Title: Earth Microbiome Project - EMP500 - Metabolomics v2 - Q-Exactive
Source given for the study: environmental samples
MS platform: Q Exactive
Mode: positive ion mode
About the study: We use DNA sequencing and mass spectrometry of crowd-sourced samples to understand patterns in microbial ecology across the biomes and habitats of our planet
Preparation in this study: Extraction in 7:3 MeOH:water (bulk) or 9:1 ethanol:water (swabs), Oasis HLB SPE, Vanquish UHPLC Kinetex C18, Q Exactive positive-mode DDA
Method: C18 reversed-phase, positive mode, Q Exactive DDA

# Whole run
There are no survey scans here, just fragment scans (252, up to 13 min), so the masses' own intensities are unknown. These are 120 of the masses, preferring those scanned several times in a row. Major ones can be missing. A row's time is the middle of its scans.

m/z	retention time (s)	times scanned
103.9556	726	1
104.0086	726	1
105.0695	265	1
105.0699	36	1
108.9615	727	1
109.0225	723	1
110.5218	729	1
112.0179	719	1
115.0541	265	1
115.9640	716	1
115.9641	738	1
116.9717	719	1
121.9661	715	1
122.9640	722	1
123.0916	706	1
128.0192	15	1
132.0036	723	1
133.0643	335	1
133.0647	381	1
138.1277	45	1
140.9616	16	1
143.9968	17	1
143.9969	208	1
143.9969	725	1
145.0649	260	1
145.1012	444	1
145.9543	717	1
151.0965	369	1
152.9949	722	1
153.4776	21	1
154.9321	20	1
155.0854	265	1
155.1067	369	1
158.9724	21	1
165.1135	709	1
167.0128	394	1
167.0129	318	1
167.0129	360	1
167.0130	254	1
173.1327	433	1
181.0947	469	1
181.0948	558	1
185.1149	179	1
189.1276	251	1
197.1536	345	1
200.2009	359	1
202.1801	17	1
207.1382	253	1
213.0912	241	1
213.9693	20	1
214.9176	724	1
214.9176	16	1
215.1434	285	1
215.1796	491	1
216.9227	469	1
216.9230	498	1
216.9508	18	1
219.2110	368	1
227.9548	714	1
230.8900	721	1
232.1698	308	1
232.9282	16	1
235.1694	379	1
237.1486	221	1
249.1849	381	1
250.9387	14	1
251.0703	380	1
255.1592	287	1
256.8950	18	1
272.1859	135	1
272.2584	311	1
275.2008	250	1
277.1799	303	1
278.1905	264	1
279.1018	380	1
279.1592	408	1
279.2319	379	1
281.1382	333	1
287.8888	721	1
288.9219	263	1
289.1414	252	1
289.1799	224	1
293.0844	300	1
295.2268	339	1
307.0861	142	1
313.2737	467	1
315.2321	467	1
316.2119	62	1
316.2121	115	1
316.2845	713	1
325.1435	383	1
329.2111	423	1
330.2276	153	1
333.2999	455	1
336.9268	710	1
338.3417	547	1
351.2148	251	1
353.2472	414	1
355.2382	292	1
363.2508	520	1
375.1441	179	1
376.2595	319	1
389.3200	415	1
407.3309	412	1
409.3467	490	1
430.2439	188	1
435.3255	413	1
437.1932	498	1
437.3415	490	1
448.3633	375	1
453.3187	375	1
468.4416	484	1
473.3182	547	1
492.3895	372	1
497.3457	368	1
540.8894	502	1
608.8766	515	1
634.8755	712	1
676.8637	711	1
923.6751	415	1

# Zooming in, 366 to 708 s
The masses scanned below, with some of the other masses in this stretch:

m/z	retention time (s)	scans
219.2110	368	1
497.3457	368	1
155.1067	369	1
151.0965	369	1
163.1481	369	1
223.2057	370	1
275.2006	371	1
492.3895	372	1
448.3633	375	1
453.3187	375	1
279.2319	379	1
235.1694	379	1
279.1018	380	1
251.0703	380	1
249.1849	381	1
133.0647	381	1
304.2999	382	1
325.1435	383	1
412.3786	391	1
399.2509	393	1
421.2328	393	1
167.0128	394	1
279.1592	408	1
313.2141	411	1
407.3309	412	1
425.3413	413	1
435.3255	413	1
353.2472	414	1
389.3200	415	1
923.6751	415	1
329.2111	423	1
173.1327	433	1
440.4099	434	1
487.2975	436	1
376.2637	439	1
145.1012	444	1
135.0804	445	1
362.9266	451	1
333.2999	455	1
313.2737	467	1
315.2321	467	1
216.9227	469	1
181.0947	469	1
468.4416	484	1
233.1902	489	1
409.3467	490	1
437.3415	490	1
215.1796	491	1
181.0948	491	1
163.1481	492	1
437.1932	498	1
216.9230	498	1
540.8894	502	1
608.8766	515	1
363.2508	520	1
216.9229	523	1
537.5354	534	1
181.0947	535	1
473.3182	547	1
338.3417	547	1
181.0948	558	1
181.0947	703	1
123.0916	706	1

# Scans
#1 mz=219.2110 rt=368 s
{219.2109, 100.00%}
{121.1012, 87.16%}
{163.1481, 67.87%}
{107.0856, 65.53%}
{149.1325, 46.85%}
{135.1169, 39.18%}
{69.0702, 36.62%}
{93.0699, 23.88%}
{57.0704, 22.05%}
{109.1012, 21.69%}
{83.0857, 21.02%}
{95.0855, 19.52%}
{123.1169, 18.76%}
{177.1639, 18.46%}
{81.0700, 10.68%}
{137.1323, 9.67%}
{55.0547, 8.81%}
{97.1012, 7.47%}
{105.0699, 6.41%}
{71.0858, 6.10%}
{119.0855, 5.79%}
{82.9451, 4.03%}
Composition C16H27+; not identified further. (p = 1.00).
Annotated peaks:
  219.2109 = C16H27+ precursor
  177.1639 = C13H21+ loss of C3H6
  163.1481 = C12H19+ loss of C4H8
  149.1325 = C11H17+ loss of C5H10
  137.1323 = C10H17+ loss of C6H10
  135.1169 = C10H15+ loss of C6H12
  123.1169 = C9H15+ loss of C7H12
  121.1012 = C9H13+ loss of C7H14
  119.0855 = C9H11+
  109.1012 = C8H13+
  107.0856 = C8H11+
  105.0699 = C8H9+
  97.1012 = C7H13+
  95.0855 = C7H11+
  93.0699 = C7H9+
  83.0857 = C6H11+
  81.0700 = C6H9+
  71.0858 = C5H11+
  69.0702 = C5H9+
  57.0704 = C4H9+
  55.0547 = C4H7+

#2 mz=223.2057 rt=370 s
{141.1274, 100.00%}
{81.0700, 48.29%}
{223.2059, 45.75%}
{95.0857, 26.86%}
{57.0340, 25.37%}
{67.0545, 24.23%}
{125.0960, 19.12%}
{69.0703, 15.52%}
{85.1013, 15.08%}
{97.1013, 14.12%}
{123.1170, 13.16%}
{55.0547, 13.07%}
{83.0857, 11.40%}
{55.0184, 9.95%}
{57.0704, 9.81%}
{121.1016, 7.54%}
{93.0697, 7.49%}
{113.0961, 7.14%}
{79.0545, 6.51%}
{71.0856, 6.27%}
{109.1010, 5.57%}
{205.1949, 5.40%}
Composition C15H27O+; not identified further. (p = 1.00).
Annotated peaks:
  223.2059 = C15H27O+ precursor
  205.1949 = C15H25+ loss of H2O
  141.1274 = C9H17O+ loss of C6H10
  125.0960 = C8H13O+ loss of C7H14
  123.1170 = C9H15+
  121.1016 = C9H13+
  113.0961 = C7H13O+
  109.1010 = C8H13+
  97.1013 = C7H13+
  95.0857 = C7H11+
  93.0697 = C7H9+
  85.1013 = C6H13+
  83.0857 = C6H11+
  81.0700 = C6H9+
  79.0545 = C6H7+
  71.0856 = C5H11+
  69.0703 = C5H9+
  67.0545 = C5H7+
  57.0704 = C4H9+
  57.0340 = C3H5O+
  55.0547 = C4H7+
  55.0184 = C3H3O+

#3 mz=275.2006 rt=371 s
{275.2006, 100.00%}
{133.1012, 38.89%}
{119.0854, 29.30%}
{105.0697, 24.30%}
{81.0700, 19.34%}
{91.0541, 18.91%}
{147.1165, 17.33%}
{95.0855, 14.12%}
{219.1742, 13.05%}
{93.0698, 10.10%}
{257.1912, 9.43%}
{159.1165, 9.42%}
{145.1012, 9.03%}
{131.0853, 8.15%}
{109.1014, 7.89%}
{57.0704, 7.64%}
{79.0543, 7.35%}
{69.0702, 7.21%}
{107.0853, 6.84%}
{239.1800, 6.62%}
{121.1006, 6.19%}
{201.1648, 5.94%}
Composition C18H27O2+; not identified further. (p = 1.00). Class: Fatty Acyls.
Annotated peaks:
  275.2006 = C18H27O2+ precursor
  257.1912 = C18H25O+ loss of H2O
  239.1800 = C18H23+ loss of 2 H2O
  219.1742 = C15H23O+ loss of C3H4O
  201.1648 = C15H21+ loss of C3H6O2
  159.1165 = C12H15+
  147.1165 = C11H15+
  145.1012 = C11H13+
  133.1012 = C10H13+
  131.0853 = C10H11+
  121.1006 = C9H13+
  119.0854 = C9H11+
  109.1014 = C8H13+
  107.0853 = C8H11+
  105.0697 = C8H9+
  95.0855 = C7H11+
  93.0698 = C7H9+
  91.0541 = C7H7+
  81.0700 = C6H9+
  79.0543 = C6H7+
  69.0702 = C5H9+
  57.0704 = C4H9+

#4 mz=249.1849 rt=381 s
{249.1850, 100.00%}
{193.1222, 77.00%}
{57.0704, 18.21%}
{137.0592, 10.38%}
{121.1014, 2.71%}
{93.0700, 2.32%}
Composition C16H25O2+; not identified further. (p = 1.00).
Annotated peaks:
  249.1850 = C16H25O2+ precursor
  193.1222 = C12H17O2+ loss of C4H8
  137.0592 = C8H9O2+
  57.0704 = C4H9+

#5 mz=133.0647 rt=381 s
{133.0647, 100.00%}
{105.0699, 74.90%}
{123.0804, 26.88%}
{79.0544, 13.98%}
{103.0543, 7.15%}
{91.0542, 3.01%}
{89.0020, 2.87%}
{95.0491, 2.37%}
Composition C9H9O+; not identified further. (p = 1.00). Class: Benzene and substituted derivatives.
Annotated peaks:
  133.0647 = C9H9O+ precursor
  105.0699 = C8H9+ loss of CO
  103.0543 = C8H7+ loss of CH2O
  91.0542 = C7H7+ loss of C2H2O
  79.0544 = C6H7+ loss of C3H2O

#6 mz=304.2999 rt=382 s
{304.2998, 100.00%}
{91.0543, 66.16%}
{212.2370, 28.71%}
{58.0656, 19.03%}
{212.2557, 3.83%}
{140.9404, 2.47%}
[M]+ of C21H38N: Benzododecinium, CCCCCCCCCCCC[N+](C)(C)Cc1ccccc1, or an isomer much like it. (p = 0.97). Class: Benzene and substituted derivatives.
Annotated peaks:
  304.2998 = C21H38N+ precursor
  212.2370 = C14H30N+ loss of C7H8
  91.0543 = C7H7+
  58.0656 = C3H8N+

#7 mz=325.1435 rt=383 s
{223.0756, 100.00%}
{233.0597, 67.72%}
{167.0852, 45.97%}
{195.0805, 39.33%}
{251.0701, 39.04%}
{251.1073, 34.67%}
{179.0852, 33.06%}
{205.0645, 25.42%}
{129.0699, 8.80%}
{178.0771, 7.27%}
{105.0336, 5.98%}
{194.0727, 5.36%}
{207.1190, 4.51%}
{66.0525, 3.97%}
Composition C20H21O4+; not identified further. (p = 0.99).
Annotated peaks:
  251.1073 = C17H15O2+ loss of C3H6O2
  251.0701 = C16H11O3+ loss of C4H10O
  223.0756 = C15H11O2+
  205.0645 = C15H9O+
  195.0805 = C14H11O+
  179.0852 = C14H11+
  167.0852 = C13H11+
  129.0699 = C10H9+
  105.0336 = C7H5O+

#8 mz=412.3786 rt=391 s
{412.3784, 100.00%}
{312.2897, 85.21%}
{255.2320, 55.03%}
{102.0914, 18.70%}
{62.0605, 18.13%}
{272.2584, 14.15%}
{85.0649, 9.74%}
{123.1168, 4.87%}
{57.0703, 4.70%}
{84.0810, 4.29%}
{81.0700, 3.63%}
Likely formula C25H49NO3 ([M+H]+, ion C25H50NO3+). (p = 0.90). Class: Fatty Acyls.
Candidates for C25H49NO3 [M+H]+, with the chance of each:
  CCCCCCCCCCCCCC(=O)OCCN1C(C)(C)CC(O)CC1(C)C (in silico) (0.18)
  not listed (0.82)
Annotated peaks:
  412.3784 = C25H50NO3+ precursor
  312.2897 = C19H38NO2+
  272.2584 = C16H34NO2+
  255.2320 = C16H31O2+
  123.1168 = C9H15+
  102.0914 = C5H12NO+
  85.0649 = C5H9O+
  84.0810 = C5H10N+
  81.0700 = C6H9+
  62.0605 = C2H8NO+
  57.0703 = C4H9+

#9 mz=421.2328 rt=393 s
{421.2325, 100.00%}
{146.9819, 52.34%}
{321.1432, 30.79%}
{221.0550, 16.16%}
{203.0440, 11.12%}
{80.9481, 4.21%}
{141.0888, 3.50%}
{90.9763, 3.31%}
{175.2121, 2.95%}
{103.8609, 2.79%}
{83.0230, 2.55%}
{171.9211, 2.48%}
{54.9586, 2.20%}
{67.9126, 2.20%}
Likely formula C18H39O7P ([M+Na]+, ion C18H39NaO7P+). (p = 0.99). Class: Organic phosphoric acids and derivatives.
Candidates for C18H39O7P [M+Na]+, with the chance of each:
  Tri(butoxyethyl)phosphate, CCCCOCCOP(=O)(OCCOCCCC)OCCOCCCC (0.17)
  not listed (0.83)
Annotated peaks:
  421.2325 = C18H39NaO7P+ precursor
  321.1432 = C12H27NaO6P+
  221.0550 = C6H15NaO5P+
  203.0440 = C6H13NaO4P+
  146.9819 = C2H5NaO4P+
  141.0888 = C6H14NaO2+

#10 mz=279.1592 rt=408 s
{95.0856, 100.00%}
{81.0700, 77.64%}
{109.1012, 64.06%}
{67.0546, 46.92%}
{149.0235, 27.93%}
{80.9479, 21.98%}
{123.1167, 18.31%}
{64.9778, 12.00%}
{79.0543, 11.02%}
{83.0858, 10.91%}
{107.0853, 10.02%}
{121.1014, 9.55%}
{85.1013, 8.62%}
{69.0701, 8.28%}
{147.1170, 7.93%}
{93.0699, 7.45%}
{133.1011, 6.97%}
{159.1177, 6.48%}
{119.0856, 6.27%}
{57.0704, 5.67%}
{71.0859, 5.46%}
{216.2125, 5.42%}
Likely formula C16H22O4 ([M+H]+, ion C16H23O4+). A better scan would help confirm this. (p = 0.92).
Annotated peaks:
  159.1177 = C12H15+
  149.0235 = C8H5O3+
  147.1170 = C11H15+
  133.1011 = C10H13+
  123.1167 = C9H15+
  121.1014 = C9H13+
  119.0856 = C9H11+
  109.1012 = C8H13+
  107.0853 = C8H11+
  95.0856 = C7H11+
  93.0699 = C7H9+
  85.1013 = C6H13+
  83.0858 = C6H11+
  81.0700 = C6H9+
  79.0543 = C6H7+
  71.0859 = C5H11+
  69.0701 = C5H9+
  67.0546 = C5H7+
  57.0704 = C4H9+

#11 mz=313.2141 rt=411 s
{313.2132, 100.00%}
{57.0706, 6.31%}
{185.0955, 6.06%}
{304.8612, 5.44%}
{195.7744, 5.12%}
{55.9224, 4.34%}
Composition C19H30NaO2+; not identified further. Another ion of the same compound would help confirm this.

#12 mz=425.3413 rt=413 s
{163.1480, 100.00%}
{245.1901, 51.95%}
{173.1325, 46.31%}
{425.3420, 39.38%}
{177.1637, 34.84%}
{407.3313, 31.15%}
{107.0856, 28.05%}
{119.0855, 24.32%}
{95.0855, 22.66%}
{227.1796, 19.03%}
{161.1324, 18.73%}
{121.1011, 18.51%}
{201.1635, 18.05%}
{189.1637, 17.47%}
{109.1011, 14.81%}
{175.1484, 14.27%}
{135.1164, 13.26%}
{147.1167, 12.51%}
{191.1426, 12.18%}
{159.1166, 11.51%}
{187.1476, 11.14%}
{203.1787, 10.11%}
Composition C29H45O2+; not identified further. (p = 0.99).
Candidates for C29H44O2 [M+H]+, with the chance of each:
  CC1CCC2(C)CCC3(C)C(=CC(=O)C4C5(C)CCC(=O)C(C)C5CCC43C)C2C1C (0.08)
  CC1(C)CCC2C(=O)CC3(C)C(=C2C1)C=CC1C2(C)CCC(O)C(C)(C)C2CCC13C (0.08)
  not listed (0.84)
Annotated peaks:
  425.3420 = C29H45O2+ precursor
  407.3313 = C29H43O+ loss of H2O
  245.1901 = C17H25O+
  227.1796 = C17H23+
  203.1787 = C15H23+
  201.1635 = C15H21+
  191.1426 = C13H19O+
  189.1637 = C14H21+
  187.1476 = C14H19+
  177.1637 = C13H21+
  175.1484 = C13H19+
  173.1325 = C13H17+
  163.1480 = C12H19+
  161.1324 = C12H17+
  159.1166 = C12H15+
  147.1167 = C11H15+
  135.1164 = C10H15+
  121.1011 = C9H13+
  119.0855 = C9H11+
  109.1011 = C8H13+
  107.0856 = C8H11+
  95.0855 = C7H11+

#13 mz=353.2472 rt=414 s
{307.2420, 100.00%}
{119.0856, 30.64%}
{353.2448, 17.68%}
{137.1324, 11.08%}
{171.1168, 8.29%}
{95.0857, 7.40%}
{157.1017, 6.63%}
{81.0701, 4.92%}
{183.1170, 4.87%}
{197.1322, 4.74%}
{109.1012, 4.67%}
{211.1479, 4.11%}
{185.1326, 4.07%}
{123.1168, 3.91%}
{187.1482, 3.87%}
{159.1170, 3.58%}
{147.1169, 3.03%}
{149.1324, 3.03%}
Composition C24H33O2+; not identified further. (p = 0.99).
Annotated peaks:
  353.2448 = C24H33O2+ precursor
  307.2420 = C23H31+ loss of CH2O2
  211.1479 = C16H19+
  197.1322 = C15H17+
  185.1326 = C14H17+
  183.1170 = C14H15+
  171.1168 = C13H15+
  157.1017 = C12H13+
  137.1324 = C10H17+
  119.0856 = C9H11+
  109.1012 = C8H13+
  95.0857 = C7H11+
  81.0701 = C6H9+

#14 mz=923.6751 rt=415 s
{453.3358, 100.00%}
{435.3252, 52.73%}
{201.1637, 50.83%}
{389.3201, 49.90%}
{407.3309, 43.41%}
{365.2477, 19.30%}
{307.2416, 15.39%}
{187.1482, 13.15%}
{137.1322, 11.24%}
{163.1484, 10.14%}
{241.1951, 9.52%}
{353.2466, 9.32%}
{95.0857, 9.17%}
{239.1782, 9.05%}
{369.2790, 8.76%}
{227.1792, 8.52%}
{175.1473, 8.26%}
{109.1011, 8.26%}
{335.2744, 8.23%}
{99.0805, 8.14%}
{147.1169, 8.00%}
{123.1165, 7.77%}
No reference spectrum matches. No formula scored well. Small ions: 163.1484 C12H19+, 147.1169 C11H15+, 137.1322 C10H17+, 123.1165 C9H15+, 109.1011 C8H13+, 99.0805 C6H11O+, 95.0857 C7H11+.

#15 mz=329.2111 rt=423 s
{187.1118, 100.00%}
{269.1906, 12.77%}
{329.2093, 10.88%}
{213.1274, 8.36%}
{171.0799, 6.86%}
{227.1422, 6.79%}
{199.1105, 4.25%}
Composition C21H29O3+; not identified further. (p = 1.00). Class: Prenol lipids.
Annotated peaks:
  329.2093 = C21H29O3+ precursor
  269.1906 = C19H25O+ loss of C2H4O2
  227.1422 = C16H19O+
  213.1274 = C15H17O+
  187.1118 = C13H15O+
  171.0799 = C12H11O+

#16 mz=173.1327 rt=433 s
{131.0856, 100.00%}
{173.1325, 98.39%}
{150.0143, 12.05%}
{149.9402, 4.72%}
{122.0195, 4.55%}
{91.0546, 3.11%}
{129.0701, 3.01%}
Composition C13H17+; not identified further. (p = 1.00).
Candidates, with the chance of each:
  1,4,4-trimethyl-2,3-dihydronaphthalen-1-ol, CC1(C)CCC(C)(O)c2ccccc21 as [M+H-H2O]+ (0.17)
  1,1,6-Trimethyl-1,2-dihydronaphthalene, Cc1ccc2c(c1)C=CCC2(C)C as [M+H]+ (0.06)
  2-(5,6,7,8-tetrahydronaphthalen-2-yl)propan-2-ol, CC(C)(O)c1ccc2c(c1)CCCC2 as [M+H-H2O]+ (0.05)
  not listed (0.72)
Annotated peaks:
  173.1325 = C13H17+ precursor
  131.0856 = C10H11+ loss of C3H6

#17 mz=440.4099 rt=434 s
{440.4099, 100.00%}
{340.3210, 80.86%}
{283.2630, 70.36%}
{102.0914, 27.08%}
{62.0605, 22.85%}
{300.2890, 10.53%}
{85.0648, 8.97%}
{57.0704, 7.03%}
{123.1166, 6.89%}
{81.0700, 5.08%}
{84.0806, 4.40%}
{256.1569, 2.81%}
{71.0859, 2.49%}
Likely formula C27H53NO3 ([M+H]+, ion C27H54NO3+). (p = 0.98).
Candidates for C27H53NO3 [M+H]+, with the chance of each:
  CCCCCCCCCCCCCCCC(=O)OCCN1C(C)(C)CC(O)CC1(C)C (in silico) (0.20)
  not listed (0.80)
Annotated peaks:
  440.4099 = C27H54NO3+ precursor
  340.3210 = C21H42NO2+
  300.2890 = C18H38NO2+
  283.2630 = C18H35O2+
  123.1166 = C9H15+
  102.0914 = C5H12NO+
  85.0648 = C5H9O+
  84.0806 = C5H10N+
  81.0700 = C6H9+
  62.0605 = C2H8NO+
  57.0704 = C4H9+

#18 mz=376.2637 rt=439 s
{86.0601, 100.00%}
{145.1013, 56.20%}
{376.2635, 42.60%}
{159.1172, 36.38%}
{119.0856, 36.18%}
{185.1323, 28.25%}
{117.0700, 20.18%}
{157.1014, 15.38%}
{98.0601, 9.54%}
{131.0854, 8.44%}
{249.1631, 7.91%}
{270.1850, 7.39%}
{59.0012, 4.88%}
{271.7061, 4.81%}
Best ion formula, uncertain: C26H34NO+. (p = 0.58).
Annotated peaks:
  376.2635 = C26H34NO+ precursor
  270.1850 = C18H24NO+
  249.1631 = C19H21+
  185.1323 = C14H17+
  159.1172 = C12H15+
  157.1014 = C12H13+
  145.1013 = C11H13+
  131.0854 = C10H11+
  119.0856 = C9H11+
  117.0700 = C9H9+
  98.0601 = C5H8NO+
  86.0601 = C4H8NO+

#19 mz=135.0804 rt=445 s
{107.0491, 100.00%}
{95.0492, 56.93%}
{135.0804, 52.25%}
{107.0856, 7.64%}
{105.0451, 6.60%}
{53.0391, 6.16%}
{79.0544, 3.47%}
Composition C9H11O+; not identified further. (p = 1.00).
Annotated peaks:
  135.0804 = C9H11O+ precursor
  107.0856 = C8H11+ loss of CO
  107.0491 = C7H7O+ loss of C2H4
  95.0492 = C6H7O+ loss of C3H4
  53.0391 = C4H5+ loss of C5H6O

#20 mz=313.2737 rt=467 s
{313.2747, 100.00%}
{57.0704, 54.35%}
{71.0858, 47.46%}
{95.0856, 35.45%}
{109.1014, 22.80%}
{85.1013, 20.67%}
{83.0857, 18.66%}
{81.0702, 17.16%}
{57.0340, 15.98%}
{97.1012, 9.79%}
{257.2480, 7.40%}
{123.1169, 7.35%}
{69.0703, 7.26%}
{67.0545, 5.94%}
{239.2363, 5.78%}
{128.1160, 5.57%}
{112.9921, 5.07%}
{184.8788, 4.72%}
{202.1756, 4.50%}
Composition C19H37O3+; not identified further. (p = 1.00). Class: Glycerolipids.
Annotated peaks:
  313.2747 = C19H37O3+ precursor
  257.2480 = C16H33O2+ loss of C3H4O
  239.2363 = C16H31O+ loss of C3H6O2
  123.1169 = C9H15+
  109.1014 = C8H13+
  97.1012 = C7H13+
  95.0856 = C7H11+
  85.1013 = C6H13+
  83.0857 = C6H11+
  81.0702 = C6H9+
  71.0858 = C5H11+
  69.0703 = C5H9+
  67.0545 = C5H7+
  57.0704 = C4H9+
  57.0340 = C3H5O+

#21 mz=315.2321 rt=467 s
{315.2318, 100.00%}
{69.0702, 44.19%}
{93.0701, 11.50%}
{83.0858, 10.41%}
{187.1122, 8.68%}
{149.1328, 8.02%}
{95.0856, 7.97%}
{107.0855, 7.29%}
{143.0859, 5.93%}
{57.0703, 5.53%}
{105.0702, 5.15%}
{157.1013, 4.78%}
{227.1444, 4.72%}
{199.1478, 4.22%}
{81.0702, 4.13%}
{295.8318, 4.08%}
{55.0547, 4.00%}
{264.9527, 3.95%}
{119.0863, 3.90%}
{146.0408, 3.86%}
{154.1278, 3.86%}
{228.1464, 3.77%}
Composition C21H31O2+; not identified further. (p = 1.00).
Annotated peaks:
  315.2318 = C21H31O2+ precursor
  199.1478 = C15H19+
  187.1122 = C13H15O+
  157.1013 = C12H13+
  149.1328 = C11H17+
  143.0859 = C11H11+
  119.0863 = C9H11+
  107.0855 = C8H11+
  105.0702 = C8H9+
  95.0856 = C7H11+
  93.0701 = C7H9+
  83.0858 = C6H11+
  81.0702 = C6H9+
  69.0702 = C5H9+
  57.0703 = C4H9+
  55.0547 = C4H7+

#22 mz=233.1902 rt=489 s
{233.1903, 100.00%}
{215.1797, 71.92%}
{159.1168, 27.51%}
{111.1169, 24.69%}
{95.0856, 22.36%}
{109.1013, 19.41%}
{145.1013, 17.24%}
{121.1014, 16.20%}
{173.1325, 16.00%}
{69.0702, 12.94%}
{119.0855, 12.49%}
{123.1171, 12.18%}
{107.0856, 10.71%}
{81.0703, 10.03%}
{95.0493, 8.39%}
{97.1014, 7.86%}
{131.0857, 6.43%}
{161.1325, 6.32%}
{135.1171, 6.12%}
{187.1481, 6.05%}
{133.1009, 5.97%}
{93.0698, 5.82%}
Composition C16H25O+; not identified further. (p = 1.00).
Annotated peaks:
  233.1903 = C16H25O+ precursor
  215.1797 = C16H23+ loss of H2O
  187.1481 = C14H19+ loss of C2H6O
  173.1325 = C13H17+ loss of C3H8O
  161.1325 = C12H17+ loss of C4H8O
  159.1168 = C12H15+ loss of C4H10O
  145.1013 = C11H13+ loss of C5H12O
  135.1171 = C10H15+ loss of C6H10O
  133.1009 = C10H13+
  131.0857 = C10H11+
  123.1171 = C9H15+
  121.1014 = C9H13+
  119.0855 = C9H11+
  111.1169 = C8H15+
  109.1013 = C8H13+
  107.0856 = C8H11+
  97.1014 = C7H13+
  95.0856 = C7H11+
  95.0493 = C6H7O+
  93.0698 = C7H9+
  81.0703 = C6H9+
  69.0702 = C5H9+

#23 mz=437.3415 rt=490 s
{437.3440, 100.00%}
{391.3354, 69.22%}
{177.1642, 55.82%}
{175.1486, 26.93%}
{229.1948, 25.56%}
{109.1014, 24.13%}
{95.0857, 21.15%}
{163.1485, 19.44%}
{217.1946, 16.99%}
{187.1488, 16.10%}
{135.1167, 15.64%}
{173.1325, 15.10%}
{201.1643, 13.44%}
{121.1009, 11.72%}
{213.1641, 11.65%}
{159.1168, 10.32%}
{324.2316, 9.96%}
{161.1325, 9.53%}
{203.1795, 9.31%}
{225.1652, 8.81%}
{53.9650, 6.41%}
[M+H-H2O]+ of C30H46O3; best candidate, uncertain: Betulonic acid, C=C(C)C1CCC2(C(=O)O)CCC3(C)C(CCC4C5(C)CCC(=O)C(C)(C)C5CCC43C)C12. (p = 0.60).
Candidates for C30H46O3 [M+H-H2O]+, with the chance of each:
  Betulonic acid, C=C(C)C1CCC2(C(=O)O)CCC3(C)C(CCC4C5(C)CCC(=O)C(C)(C)C5CCC43C)C12 (0.60)
  3-Hydroxy-11-ursen-28,13-olide, CC1CCC23CCC4(C)C5(C)CCC6C(C)(C)C(O)CCC6(C)C5C=CC4(OC2=O)C3C1C (0.07)
  3alpha-hydroxyolean-11,13(18)-dien-28-oic acid, CC1(C)CCC2(C(=O)O)CCC3(C)C(=C2C1)C=CC1C2(C)CCC(O)C(C)(C)C2CCC13C (0.07)
  Mudanpinoic acid A, CC1(C)CCC2(C(=O)O)CC=C3C4(C)CCC5C(C)(C)C(O)CCC5(C)C4CC4CC34C2C1 (0.03)
  not listed (0.23)
Annotated peaks:
  437.3440 = C30H45O2+ precursor
  391.3354 = C29H43+ loss of CH2O2
  229.1948 = C17H25+
  217.1946 = C16H25+
  213.1641 = C16H21+
  203.1795 = C15H23+
  201.1643 = C15H21+
  187.1488 = C14H19+
  177.1642 = C13H21+
  175.1486 = C13H19+
  173.1325 = C13H17+
  163.1485 = C12H19+
  161.1325 = C12H17+
  159.1168 = C12H15+
  135.1167 = C10H15+
  121.1009 = C9H13+
  109.1014 = C8H13+
  95.0857 = C7H11+

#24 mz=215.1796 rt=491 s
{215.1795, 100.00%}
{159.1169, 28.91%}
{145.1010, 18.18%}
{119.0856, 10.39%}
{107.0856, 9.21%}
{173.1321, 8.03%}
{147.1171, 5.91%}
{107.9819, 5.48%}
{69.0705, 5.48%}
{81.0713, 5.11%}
Composition C16H23+; not identified further. (p = 0.99).
Annotated peaks:
  215.1795 = C16H23+ precursor
  173.1321 = C13H17+ loss of C3H6
  159.1169 = C12H15+ loss of C4H8
  147.1171 = C11H15+ loss of C5H8
  145.1010 = C11H13+ loss of C5H10
  119.0856 = C9H11+ loss of C7H12
  107.0856 = C8H11+
  69.0705 = C5H9+

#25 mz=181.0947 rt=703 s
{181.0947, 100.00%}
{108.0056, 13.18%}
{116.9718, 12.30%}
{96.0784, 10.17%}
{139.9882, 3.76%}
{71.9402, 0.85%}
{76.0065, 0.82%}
Likely formula C7H14N2O2 ([M+Na]+, ion C7H14N2NaO2+). (p = 0.97).
Candidates for C7H14N2O2 [M+Na]+, with the chance of each:
  N-(diethylcarbamoyl)acetamide, CCN(CC)C(=O)NC(C)=O (0.25)
  not listed (0.75)
Annotated peaks:
  181.0947 = C7H14N2NaO2+ precursor
  108.0056 = C3H3NNaO2+ loss of C4H11N
  96.0784 = C4H11NNa+ loss of C3H3NO2

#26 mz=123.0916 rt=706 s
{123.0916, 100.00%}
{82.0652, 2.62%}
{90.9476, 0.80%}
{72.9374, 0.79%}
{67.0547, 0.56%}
Composition C7H11N2+; not identified further. (p = 1.00).
Annotated peaks:
  123.0916 = C7H11N2+ precursor
  82.0652 = C5H8N+ loss of C2H3N
  67.0547 = C5H7+ loss of C2H4N2

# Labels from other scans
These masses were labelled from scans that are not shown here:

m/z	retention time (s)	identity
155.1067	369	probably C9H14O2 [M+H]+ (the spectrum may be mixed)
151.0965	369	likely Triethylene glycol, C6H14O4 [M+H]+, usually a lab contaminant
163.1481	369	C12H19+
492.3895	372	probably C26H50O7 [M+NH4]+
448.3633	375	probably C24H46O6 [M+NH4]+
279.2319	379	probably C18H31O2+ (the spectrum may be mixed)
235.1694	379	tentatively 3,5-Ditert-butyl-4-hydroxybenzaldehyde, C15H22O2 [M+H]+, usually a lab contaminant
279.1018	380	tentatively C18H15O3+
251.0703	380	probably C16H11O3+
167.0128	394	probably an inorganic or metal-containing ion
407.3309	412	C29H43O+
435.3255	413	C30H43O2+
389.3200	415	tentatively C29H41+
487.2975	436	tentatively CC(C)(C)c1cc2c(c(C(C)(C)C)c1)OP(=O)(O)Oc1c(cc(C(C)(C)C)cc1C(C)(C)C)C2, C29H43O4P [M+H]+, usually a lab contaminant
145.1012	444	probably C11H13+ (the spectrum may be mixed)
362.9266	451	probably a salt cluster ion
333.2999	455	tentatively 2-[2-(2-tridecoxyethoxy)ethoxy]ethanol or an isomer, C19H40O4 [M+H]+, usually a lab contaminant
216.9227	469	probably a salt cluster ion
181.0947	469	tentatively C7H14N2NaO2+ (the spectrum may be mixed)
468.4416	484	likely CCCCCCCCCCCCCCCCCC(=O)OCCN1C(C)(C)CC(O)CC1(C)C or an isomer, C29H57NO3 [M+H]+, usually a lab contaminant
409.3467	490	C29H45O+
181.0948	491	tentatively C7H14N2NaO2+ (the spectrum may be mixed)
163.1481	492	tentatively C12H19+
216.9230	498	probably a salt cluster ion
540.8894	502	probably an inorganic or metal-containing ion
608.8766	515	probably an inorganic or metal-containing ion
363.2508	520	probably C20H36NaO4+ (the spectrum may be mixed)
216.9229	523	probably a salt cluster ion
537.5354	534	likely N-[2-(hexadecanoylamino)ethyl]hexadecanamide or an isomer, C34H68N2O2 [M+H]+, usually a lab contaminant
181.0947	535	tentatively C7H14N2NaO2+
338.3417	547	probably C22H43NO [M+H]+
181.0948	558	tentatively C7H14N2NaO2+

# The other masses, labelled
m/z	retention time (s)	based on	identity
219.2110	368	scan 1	C16H27+
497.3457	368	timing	probably [M+Na]+ of the molecule that gives 492.3895 (C26H50O7)
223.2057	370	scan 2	C15H27O+
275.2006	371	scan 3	C18H27O2+
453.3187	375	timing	probably [M+Na]+ of the molecule that gives 448.3633 (C24H46O6)
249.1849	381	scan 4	C16H25O2+
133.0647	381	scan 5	C9H9O+
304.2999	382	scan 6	Benzododecinium or an isomer, C21H38N [M]+, usually a lab contaminant
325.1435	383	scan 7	C20H21O4+
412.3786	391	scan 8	probably C25H49NO3 [M+H]+
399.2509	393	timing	probably [M+H]+ of the molecule that gives 421.2328 (C18H39O7P)
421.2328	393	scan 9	probably C18H39O7P [M+Na]+
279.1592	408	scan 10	probably C16H22O4 [M+H]+
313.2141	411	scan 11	probably C19H30NaO2+
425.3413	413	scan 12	C29H45O2+
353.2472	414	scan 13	C24H33O2+
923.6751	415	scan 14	unknown
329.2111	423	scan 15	C21H29O3+
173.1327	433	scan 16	C13H17+
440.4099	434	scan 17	probably C27H53NO3 [M+H]+
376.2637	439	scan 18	tentatively C26H34NO+
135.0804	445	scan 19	C9H11O+
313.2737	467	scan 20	C19H37O3+
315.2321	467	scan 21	C21H31O2+
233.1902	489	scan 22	C16H25O+
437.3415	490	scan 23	tentatively Betulonic acid, C30H46O3 [M+H-H2O]+
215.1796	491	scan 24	C16H23+
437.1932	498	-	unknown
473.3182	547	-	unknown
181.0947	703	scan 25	probably C7H14N2O2 [M+Na]+
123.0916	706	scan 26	C7H11N2+

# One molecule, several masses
- At 372 s, 2 masses probably come from one molecule, C26H50O7: 492.3895 [M+NH4]+ and 497.3457 [M+Na]+.
- At 375 s, 2 masses probably come from one molecule, C24H46O6: 448.3633 [M+NH4]+ and 453.3187 [M+Na]+.
- At 393 s, 2 masses probably come from one molecule, C18H39O7P: 421.2328 [M+Na]+ and 399.2509 [M+H]+.